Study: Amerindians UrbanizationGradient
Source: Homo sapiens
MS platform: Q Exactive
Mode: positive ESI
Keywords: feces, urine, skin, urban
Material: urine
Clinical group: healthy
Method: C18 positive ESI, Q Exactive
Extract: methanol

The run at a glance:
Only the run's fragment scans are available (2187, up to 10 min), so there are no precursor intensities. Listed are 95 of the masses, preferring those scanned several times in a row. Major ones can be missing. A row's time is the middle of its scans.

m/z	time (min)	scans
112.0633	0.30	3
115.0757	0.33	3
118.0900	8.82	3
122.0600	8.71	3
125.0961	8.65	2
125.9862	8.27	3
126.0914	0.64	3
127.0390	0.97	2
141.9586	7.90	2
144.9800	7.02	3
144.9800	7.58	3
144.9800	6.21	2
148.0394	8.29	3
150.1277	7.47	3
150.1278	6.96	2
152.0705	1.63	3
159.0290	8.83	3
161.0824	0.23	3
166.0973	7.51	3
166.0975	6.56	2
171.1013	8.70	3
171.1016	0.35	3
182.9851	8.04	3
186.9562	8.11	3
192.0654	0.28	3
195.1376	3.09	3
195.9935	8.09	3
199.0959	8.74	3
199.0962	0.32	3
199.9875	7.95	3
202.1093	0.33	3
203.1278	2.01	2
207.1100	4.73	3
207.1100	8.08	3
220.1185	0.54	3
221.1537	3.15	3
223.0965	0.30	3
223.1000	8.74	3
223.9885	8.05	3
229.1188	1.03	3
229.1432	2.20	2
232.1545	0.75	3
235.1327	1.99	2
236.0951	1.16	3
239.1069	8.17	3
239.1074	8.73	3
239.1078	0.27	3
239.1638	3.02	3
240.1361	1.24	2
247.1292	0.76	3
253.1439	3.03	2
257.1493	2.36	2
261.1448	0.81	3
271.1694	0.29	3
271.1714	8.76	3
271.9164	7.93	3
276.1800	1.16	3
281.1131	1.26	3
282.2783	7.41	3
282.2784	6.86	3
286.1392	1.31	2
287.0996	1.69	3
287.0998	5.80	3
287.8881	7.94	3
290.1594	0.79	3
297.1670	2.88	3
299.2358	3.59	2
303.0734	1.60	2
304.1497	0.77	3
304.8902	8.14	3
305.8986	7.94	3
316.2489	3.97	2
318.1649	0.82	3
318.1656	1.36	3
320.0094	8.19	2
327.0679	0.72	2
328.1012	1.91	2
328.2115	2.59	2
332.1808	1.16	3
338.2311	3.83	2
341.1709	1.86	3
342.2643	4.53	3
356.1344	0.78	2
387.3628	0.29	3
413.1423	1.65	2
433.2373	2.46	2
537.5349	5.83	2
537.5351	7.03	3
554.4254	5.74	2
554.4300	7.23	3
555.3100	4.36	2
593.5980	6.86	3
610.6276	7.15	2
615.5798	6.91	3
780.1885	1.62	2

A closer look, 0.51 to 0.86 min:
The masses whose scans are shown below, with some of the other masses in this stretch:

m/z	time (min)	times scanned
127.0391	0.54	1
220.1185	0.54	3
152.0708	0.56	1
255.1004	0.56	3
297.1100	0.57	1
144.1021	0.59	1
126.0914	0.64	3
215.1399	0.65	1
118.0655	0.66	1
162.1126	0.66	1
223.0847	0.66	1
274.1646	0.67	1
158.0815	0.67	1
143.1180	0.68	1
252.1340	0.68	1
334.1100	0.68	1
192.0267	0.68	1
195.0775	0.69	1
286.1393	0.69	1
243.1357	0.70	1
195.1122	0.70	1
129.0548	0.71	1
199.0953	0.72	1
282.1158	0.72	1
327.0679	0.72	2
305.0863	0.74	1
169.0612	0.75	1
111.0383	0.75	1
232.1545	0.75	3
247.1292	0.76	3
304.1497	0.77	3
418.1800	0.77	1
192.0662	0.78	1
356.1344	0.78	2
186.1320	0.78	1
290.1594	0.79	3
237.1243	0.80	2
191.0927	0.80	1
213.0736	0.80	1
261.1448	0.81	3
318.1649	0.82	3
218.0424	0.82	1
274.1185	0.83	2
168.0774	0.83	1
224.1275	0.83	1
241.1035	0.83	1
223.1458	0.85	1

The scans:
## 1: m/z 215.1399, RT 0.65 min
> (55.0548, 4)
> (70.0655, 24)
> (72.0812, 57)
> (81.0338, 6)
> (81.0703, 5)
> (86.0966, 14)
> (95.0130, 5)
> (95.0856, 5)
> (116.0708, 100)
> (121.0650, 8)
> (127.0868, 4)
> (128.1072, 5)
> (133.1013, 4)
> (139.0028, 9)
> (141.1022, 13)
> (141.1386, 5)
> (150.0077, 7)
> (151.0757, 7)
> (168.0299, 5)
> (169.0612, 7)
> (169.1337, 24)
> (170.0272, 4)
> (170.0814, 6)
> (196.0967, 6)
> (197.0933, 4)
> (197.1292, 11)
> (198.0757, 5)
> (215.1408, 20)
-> Likely formula C10H18N2O3 ([M+H]+, ion C10H19N2O3+).
Assigned peaks:
  55.0548 = C4H7+ (loss of C6H12N2O3)
  70.0655 = C4H8N+ (loss of C6H11NO3)
  72.0812 = C4H10N+ (loss of C6H9NO3)
  81.0338 = C5H5O+ (loss of C5H14N2O2)
  81.0703 = C6H9+ (loss of C4H10N2O3)
  86.0966 = C5H12N+ (loss of C5H7NO3)
  95.0130 = C5H3O2+
  95.0856 = C7H11+ (loss of C3H8N2O3)
  116.0708 = C5H10NO2+ (loss of C5H9NO)
  121.0650 = C8H9O+
  127.0868 = C6H11N2O+ (loss of C4H8O2)
  128.1072 = C7H14NO+ (loss of C3H5NO2)
  141.1022 = C7H13N2O+ (loss of C3H6O2)
  141.1386 = C8H17N2+ (loss of C2H2O3)
  151.0757 = C9H11O2+
  169.1337 = C9H17N2O+ (loss of CH2O2)
  170.0814 = C8H12NO3+ (loss of C2H7N)
  197.1292 = C10H17N2O2+ (loss of H2O)
  215.1408 = precursor

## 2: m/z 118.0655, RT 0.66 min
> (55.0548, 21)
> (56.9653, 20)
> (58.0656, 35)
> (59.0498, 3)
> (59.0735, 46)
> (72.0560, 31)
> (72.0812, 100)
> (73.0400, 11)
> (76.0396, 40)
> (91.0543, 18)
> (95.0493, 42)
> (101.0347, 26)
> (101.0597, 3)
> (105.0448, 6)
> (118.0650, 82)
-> Best ion formula, uncertain: C8H8N+.

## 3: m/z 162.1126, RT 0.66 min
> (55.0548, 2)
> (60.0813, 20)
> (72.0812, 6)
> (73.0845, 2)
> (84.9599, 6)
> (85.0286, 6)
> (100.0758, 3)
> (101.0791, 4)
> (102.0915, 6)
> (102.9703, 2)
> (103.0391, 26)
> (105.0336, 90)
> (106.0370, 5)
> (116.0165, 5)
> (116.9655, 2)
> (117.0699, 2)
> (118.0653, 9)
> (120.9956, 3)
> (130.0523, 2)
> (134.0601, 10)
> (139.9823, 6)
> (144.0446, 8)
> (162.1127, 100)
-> Ion formula C7H16NO3+; adduct and structure open.

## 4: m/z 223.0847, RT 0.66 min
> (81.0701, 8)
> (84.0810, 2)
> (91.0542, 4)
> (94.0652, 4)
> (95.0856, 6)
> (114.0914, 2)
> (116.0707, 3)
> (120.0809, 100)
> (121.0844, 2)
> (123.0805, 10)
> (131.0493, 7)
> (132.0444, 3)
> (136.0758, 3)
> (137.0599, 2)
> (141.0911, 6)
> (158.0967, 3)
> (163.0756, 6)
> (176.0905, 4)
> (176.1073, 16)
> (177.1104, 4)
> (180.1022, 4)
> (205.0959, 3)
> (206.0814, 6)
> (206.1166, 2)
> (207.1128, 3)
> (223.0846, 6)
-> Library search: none. No confident formula. Low-mass fragments fit 141.0911 C8H13O2+, 120.0809 C8H10N+, 81.0701 C6H9+. Commonly read as 120.0809 (phenylalanine immonium), though other structures fit.

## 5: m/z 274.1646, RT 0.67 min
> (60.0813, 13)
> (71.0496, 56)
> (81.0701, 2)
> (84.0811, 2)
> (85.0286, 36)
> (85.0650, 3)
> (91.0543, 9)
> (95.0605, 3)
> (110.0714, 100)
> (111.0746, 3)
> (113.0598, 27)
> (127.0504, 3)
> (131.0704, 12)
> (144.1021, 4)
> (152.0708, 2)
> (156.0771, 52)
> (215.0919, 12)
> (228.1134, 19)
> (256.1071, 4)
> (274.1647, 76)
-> Best ion formula, uncertain: C13H24NO5+.

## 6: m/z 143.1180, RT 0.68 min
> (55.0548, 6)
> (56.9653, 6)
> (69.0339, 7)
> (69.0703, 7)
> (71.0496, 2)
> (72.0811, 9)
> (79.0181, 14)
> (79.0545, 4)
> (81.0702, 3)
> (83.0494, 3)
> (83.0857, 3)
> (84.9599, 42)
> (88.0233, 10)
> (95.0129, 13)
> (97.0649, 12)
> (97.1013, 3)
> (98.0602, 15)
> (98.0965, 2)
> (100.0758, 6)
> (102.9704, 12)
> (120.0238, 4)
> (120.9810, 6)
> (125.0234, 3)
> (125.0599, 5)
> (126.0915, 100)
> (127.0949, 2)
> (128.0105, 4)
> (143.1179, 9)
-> Likely formula C7H14N2O ([M+H]+, ion C7H15N2O+).
Assigned peaks:
  55.0548 = C4H7+ (loss of C3H8N2O)
  69.0339 = C4H5O+ (loss of C3H10N2)
  69.0703 = C5H9+ (loss of C2H6N2O)
  72.0811 = C4H10N+ (loss of C3H5NO)
  79.0545 = C6H7+
  97.0649 = C6H9O+ (loss of CH6N2)
  98.0602 = C5H8NO+ (loss of C2H7N)
  100.0758 = C5H10NO+ (loss of C2H5N)
  126.0915 = C7H12NO+ (loss of NH3)
  143.1179 = precursor

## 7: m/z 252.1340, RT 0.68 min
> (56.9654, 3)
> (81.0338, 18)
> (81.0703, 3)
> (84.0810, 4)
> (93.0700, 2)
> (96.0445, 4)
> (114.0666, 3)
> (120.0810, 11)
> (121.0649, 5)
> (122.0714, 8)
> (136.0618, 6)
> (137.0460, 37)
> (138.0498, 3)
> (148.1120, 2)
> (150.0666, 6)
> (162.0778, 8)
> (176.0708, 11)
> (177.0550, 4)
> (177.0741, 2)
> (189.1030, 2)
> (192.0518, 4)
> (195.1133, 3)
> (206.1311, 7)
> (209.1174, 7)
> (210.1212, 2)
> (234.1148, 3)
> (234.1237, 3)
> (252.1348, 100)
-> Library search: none. No confident formula. Low-mass fragments fit 148.1120 C10H14N+, 121.0649 C8H9O+, 120.0810 C8H10N+, 96.0445 C5H6NO+, 93.0700 C7H9+, 84.0810 C5H10N+, 81.0703 C6H9+, 81.0338 C5H5O+. Commonly read as 120.0810 (phenylalanine immonium), though other structures fit.

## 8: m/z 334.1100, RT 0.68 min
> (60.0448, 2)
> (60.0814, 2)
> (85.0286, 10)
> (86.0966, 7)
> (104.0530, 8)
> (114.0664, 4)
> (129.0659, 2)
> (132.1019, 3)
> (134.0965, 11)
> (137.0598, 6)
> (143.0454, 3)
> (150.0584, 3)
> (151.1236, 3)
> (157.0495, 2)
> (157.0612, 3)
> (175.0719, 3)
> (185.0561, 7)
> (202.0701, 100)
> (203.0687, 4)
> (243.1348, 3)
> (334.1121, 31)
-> Likely formula C12H17N5O5 ([M+Na]+, ion C12H17N5NaO5+).
Assigned peaks:
  85.0286 = C4H5O2+
  86.0966 = C5H12N+
  114.0664 = C4H8N3O+
  134.0965 = C9H12N+
  137.0598 = C8H9O2+ (loss of C4H8N5NaO3)
  185.0561 = C7H9N2O4+ (loss of C5H8N3NaO)
  202.0701 = C7H9N5NaO+ (loss of C5H8O4)
  334.1121 = precursor
Ranked candidates for C12H17N5O5 [M+Na]+:
  N2,N2-Dimethylguanosine, CN(C)c1nc2c(ncn2C2OC(CO)C(O)C2O)c(=O)[nH]1: 0.22
  something else: 0.78

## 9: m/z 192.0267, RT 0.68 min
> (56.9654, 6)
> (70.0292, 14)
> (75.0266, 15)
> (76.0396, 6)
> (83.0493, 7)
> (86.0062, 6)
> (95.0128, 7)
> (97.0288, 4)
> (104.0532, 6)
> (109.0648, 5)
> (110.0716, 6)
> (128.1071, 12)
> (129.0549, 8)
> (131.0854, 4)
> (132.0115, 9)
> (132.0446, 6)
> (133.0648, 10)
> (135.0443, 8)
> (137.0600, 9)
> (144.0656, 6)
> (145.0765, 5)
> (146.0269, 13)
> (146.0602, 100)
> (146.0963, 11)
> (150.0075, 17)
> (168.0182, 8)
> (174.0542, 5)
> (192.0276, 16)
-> Ion formula C7H7NNaO4+; adduct and structure open. Another ion of the same compound would help confirm this. Some main peaks are unassigned, so the spectrum may be mixed.

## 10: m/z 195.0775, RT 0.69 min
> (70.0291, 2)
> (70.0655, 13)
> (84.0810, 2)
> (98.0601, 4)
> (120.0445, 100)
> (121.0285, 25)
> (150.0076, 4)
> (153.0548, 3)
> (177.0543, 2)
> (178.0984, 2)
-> [M+H]+ of C9H10N2O3; best candidate, uncertain: 4-Aminohippuric acid, Nc1ccc(C(=O)NCC(=O)O)cc1.
Assigned peaks:
  70.0655 = C4H8N+ (loss of C5H3NO3)
  98.0601 = C5H8NO+ (loss of C4H3NO2)
  120.0445 = C7H6NO+ (loss of C2H5NO2)
  121.0285 = C7H5O2+ (loss of C2H6N2O)
Ranked candidates for C9H10N2O3 [M+H]+:
  4-Aminohippuric acid, Nc1ccc(C(=O)NCC(=O)O)cc1: 0.57
  something else: 0.43

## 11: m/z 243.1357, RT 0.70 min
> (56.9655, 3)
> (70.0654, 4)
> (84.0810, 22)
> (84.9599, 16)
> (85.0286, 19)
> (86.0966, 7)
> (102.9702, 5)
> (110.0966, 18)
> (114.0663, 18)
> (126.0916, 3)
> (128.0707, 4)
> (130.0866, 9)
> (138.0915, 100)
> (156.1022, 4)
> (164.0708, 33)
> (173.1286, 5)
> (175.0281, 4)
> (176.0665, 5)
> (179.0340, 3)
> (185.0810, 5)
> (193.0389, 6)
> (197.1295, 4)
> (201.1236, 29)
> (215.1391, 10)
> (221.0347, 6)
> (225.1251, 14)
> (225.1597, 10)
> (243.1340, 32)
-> Likely formula C11H18N2O4 ([M+H]+, ion C11H19N2O4+).
Assigned peaks:
  70.0654 = C4H8N+ (loss of C7H11NO4)
  84.0810 = C5H10N+ (loss of C6H9NO4)
  85.0286 = C4H5O2+ (loss of C7H14N2O2)
  86.0966 = C5H12N+ (loss of C6H7NO4)
  110.0966 = C7H12N+ (loss of C4H7NO4)
  128.0707 = C6H10NO2+ (loss of C5H9NO2)
  130.0866 = C6H12NO2+ (loss of C5H7NO2)
  138.0915 = C8H12NO+ (loss of C3H7NO3)
  164.0708 = C9H10NO2+
  173.1286 = C8H17N2O2+ (loss of C3H2O2)
  185.0810 = C9H13O4+ (loss of C2H6N2)
  197.1295 = C10H17N2O2+ (loss of CH2O2)
  201.1236 = C9H17N2O3+ (loss of C2H2O)
  215.1391 = C10H19N2O3+ (loss of CO)
  243.1340 = precursor

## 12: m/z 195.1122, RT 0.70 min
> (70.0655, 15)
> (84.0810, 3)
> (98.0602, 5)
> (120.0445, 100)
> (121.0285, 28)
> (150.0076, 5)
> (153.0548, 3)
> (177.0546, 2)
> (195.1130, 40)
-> Likely formula C10H14N2O2 ([M+H]+, ion C10H15N2O2+).
Assigned peaks:
  70.0655 = C4H8N+ (loss of C6H7NO2)
  98.0602 = C5H8NO+ (loss of C5H7NO)
  120.0445 = C7H6NO+ (loss of C3H9NO)
  121.0285 = C7H5O2+ (loss of C3H10N2)
  195.1130 = precursor
Ranked candidates for C10H14N2O2 [M+H]+:
  N-(3-aminopropyl)-4-hydroxybenzamide, NCCCNC(=O)c1ccc(O)cc1: 0.09
  4-amino-N-(3-hydroxypropyl)benzamide, Nc1ccc(C(=O)NCCCO)cc1: 0.04
  something else: 0.87

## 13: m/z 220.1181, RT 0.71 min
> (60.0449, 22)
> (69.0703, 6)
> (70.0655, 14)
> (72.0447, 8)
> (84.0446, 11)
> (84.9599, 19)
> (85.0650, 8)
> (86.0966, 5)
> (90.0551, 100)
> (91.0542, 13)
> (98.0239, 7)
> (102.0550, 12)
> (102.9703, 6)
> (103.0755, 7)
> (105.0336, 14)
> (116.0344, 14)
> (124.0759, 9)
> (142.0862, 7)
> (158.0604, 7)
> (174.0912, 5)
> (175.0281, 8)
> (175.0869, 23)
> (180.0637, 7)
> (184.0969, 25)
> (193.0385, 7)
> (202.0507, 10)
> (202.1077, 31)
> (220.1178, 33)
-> [M+H]+ of C9H17NO5, probably pantothenic acid, CC(C)(CO)C(O)C(=O)NCCC(=O)O.
Assigned peaks:
  60.0449 = C2H6NO+ (loss of C7H12O4)
  69.0703 = C5H9+ (loss of C4H9NO5)
  70.0655 = C4H8N+ (loss of C5H10O5)
  72.0447 = C3H6NO+ (loss of C6H12O4)
  84.0446 = C4H6NO+ (loss of C5H12O4)
  85.0650 = C5H9O+ (loss of C4H9NO4)
  86.0966 = C5H12N+ (loss of C4H6O5)
  90.0551 = C3H8NO2+ (loss of C6H10O3)
  91.0542 = C7H7+
  98.0239 = C4H4NO2+
  102.0550 = C4H8NO2+ (loss of C5H10O3)
  103.0755 = C5H11O2+ from *C(O)C(C)(C)CO
  105.0336 = C7H5O+
  116.0344 = C4H6NO3+ from *C(=O)NCCC(=O)O
  124.0759 = C7H10NO+
  142.0862 = C7H12NO2+ (loss of C2H6O3)
  184.0969 = C9H14NO3+ (loss of 2 H2O)
  202.1077 = C9H16NO4+ (loss of H2O)
  220.1178 = precursor
Ranked candidates for C9H17NO5 [M+H]+:
  pantothenic acid, CC(C)(CO)C(O)C(=O)NCCC(=O)O: 0.78
  CC(C)(CO)C(O)C(=O)OCCC(N)=O: 0.05
  something else: 0.17

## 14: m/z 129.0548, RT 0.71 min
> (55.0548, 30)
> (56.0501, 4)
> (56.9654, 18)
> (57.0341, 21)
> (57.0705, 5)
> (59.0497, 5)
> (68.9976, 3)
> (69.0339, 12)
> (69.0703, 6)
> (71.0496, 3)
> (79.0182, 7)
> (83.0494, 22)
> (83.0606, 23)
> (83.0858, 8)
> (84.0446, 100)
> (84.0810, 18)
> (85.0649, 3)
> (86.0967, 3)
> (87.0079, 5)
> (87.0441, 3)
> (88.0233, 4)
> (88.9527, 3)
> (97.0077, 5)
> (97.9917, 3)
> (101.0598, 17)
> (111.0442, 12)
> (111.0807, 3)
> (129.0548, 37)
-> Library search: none. No confident formula. Losses from the precursor: H2O to 111.0442, CO to 101.0598, CH2O2 to 83.0494, C2H2O3 to 55.0548. Low-mass fragments fit 111.0442 C6H7O2+, 101.0598 C5H9O2+, 87.0079 C3H3O3+, 84.0446 C4H6NO+, 83.0606 C4H7N2+, 83.0494 C5H7O+, 69.0703 C5H9+, 69.0339 C4H5O+, 57.0341 C3H5O+, 55.0548 C4H7+. Commonly read as 84.0446 (glutamate or glutamine fragment), though other structures fit.

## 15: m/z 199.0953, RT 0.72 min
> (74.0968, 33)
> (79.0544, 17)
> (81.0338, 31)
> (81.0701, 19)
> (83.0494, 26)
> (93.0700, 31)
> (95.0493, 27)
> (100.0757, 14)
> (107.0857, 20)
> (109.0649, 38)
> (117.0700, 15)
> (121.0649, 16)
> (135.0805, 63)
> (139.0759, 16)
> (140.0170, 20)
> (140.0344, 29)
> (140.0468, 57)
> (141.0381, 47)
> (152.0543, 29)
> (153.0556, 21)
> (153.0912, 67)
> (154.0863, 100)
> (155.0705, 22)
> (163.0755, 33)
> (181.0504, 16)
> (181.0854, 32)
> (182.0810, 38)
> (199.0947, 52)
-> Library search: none. No confident formula. Losses from the precursor: H2O to 181.0854, 2 H2O to 163.0755, CH2O2 + H2O to 135.0805. Low-mass fragments fit 155.0705 C8H11O3+, 140.0344 C6H6NO3+, 139.0759 C8H11O2+, 135.0805 C9H11O+, 121.0649 C8H9O+, 109.0649 C7H9O+, 107.0857 C8H11+, 95.0493 C6H7O+, 93.0700 C7H9+, 83.0494 C5H7O+, 81.0701 C6H9+, 81.0338 C5H5O+, 79.0544 C6H7+.

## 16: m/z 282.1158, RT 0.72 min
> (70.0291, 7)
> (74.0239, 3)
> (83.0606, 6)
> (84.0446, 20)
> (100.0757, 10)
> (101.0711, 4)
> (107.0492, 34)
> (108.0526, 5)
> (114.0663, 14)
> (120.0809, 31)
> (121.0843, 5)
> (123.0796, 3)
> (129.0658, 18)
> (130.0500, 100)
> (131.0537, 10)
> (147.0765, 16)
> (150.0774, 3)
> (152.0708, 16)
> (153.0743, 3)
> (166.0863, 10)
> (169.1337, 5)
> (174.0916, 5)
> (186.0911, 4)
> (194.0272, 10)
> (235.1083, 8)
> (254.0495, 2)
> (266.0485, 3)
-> Likely formula C13H16N2O5 ([M+H]+, ion C13H17N2O5+). What was isolated is the M+1 isotope of that ion.

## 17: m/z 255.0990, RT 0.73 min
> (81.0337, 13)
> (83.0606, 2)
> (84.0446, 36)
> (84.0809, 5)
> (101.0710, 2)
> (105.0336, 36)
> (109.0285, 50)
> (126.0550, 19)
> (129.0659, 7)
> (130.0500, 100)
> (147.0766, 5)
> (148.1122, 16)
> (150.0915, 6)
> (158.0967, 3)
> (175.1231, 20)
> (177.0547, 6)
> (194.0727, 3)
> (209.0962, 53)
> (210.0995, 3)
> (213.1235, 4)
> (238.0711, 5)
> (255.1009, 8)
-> Likely formula C16H14O3 ([M+H]+, ion C16H15O3+). Some main peaks are unassigned, so the spectrum may be mixed.

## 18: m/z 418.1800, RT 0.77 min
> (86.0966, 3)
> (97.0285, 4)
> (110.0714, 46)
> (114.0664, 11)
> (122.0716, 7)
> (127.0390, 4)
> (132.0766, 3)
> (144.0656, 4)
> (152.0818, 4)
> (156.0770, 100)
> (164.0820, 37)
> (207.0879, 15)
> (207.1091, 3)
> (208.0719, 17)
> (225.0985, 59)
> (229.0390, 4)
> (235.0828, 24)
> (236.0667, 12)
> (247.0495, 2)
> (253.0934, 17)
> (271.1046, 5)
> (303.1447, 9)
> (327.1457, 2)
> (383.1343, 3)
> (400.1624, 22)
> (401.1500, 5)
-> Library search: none. Ranked ion formulas (unconfirmed): C17H28N3O9+, score 0.25.

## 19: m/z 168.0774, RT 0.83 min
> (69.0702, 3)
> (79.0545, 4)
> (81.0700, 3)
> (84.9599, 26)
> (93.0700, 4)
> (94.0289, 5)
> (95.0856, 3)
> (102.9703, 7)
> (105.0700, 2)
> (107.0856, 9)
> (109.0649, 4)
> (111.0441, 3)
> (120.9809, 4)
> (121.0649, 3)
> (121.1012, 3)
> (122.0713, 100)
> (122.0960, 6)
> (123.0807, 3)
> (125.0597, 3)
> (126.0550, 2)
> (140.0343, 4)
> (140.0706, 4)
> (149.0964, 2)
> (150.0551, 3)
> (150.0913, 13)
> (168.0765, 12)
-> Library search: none. Ranked ion formulas (unconfirmed): C7H10N3O2+, score 0.15. Losses from the precursor: CH2O2 to 122.0713. Low-mass fragments fit 122.0713 C6H8N3+, 107.0856 C8H11+.

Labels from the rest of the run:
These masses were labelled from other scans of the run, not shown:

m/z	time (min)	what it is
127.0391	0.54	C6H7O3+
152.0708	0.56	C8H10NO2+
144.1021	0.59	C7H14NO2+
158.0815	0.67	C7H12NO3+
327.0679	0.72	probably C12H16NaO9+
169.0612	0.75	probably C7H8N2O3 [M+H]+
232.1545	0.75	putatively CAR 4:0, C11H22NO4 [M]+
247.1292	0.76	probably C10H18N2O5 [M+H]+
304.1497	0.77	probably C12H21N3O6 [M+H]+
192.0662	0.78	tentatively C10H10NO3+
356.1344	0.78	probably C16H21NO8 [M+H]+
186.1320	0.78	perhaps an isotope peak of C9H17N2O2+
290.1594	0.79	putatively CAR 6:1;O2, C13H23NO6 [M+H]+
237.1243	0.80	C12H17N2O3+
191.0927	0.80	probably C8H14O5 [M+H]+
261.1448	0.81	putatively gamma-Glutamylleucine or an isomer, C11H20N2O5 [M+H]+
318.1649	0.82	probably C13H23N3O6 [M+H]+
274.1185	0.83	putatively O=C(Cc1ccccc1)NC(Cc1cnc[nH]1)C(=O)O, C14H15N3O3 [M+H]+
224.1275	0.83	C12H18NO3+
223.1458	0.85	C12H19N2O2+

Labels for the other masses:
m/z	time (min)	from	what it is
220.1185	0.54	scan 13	likely pantothenic acid, C9H17NO5 [M+H]+
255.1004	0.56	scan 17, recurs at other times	probably C16H14O3 [M+H]+ (the spectrum may be mixed) (perhaps background, or a peak's tail)
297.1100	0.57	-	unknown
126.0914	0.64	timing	probably [M+H-NH3]+ of the molecule that gives 143.1180 (C7H14N2O)
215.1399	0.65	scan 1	probably C10H18N2O3 [M+H]+
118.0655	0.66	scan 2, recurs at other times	tentatively C8H8N+ (perhaps background, or a peak's tail)
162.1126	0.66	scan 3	probably C7H16NO3+
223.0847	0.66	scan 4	unknown
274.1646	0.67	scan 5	tentatively C13H24NO5+
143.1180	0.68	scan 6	probably C7H14N2O [M+H]+
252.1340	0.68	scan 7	unknown
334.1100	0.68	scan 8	probably C12H17N5O5 [M+Na]+
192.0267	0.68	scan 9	probably C7H7NNaO4+ (the spectrum may be mixed)
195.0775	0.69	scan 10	tentatively 4-Aminohippuric acid, C9H10N2O3 [M+H]+
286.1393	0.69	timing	probably [M+H-H2O]+ of the molecule that gives 304.1497 (C12H21N3O6)
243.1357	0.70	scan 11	probably C11H18N2O4 [M+H]+
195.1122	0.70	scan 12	probably C10H14N2O2 [M+H]+
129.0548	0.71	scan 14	unknown
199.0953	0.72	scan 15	unknown
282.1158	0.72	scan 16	perhaps an isotope peak of C13H17N2O5+
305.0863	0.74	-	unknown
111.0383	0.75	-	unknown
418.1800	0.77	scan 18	unknown
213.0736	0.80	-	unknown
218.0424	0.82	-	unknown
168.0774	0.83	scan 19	unknown
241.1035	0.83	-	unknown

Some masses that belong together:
- At 0.68 min, 2 masses probably come from one molecule, C7H14N2O: 143.1180 [M+H]+ and 126.0914 [M+H-NH3]+.
- At 0.77 min, 2 masses probably come from one molecule, C12H21N3O6: 304.1497 [M+H]+ and 286.1393 [M+H-H2O]+.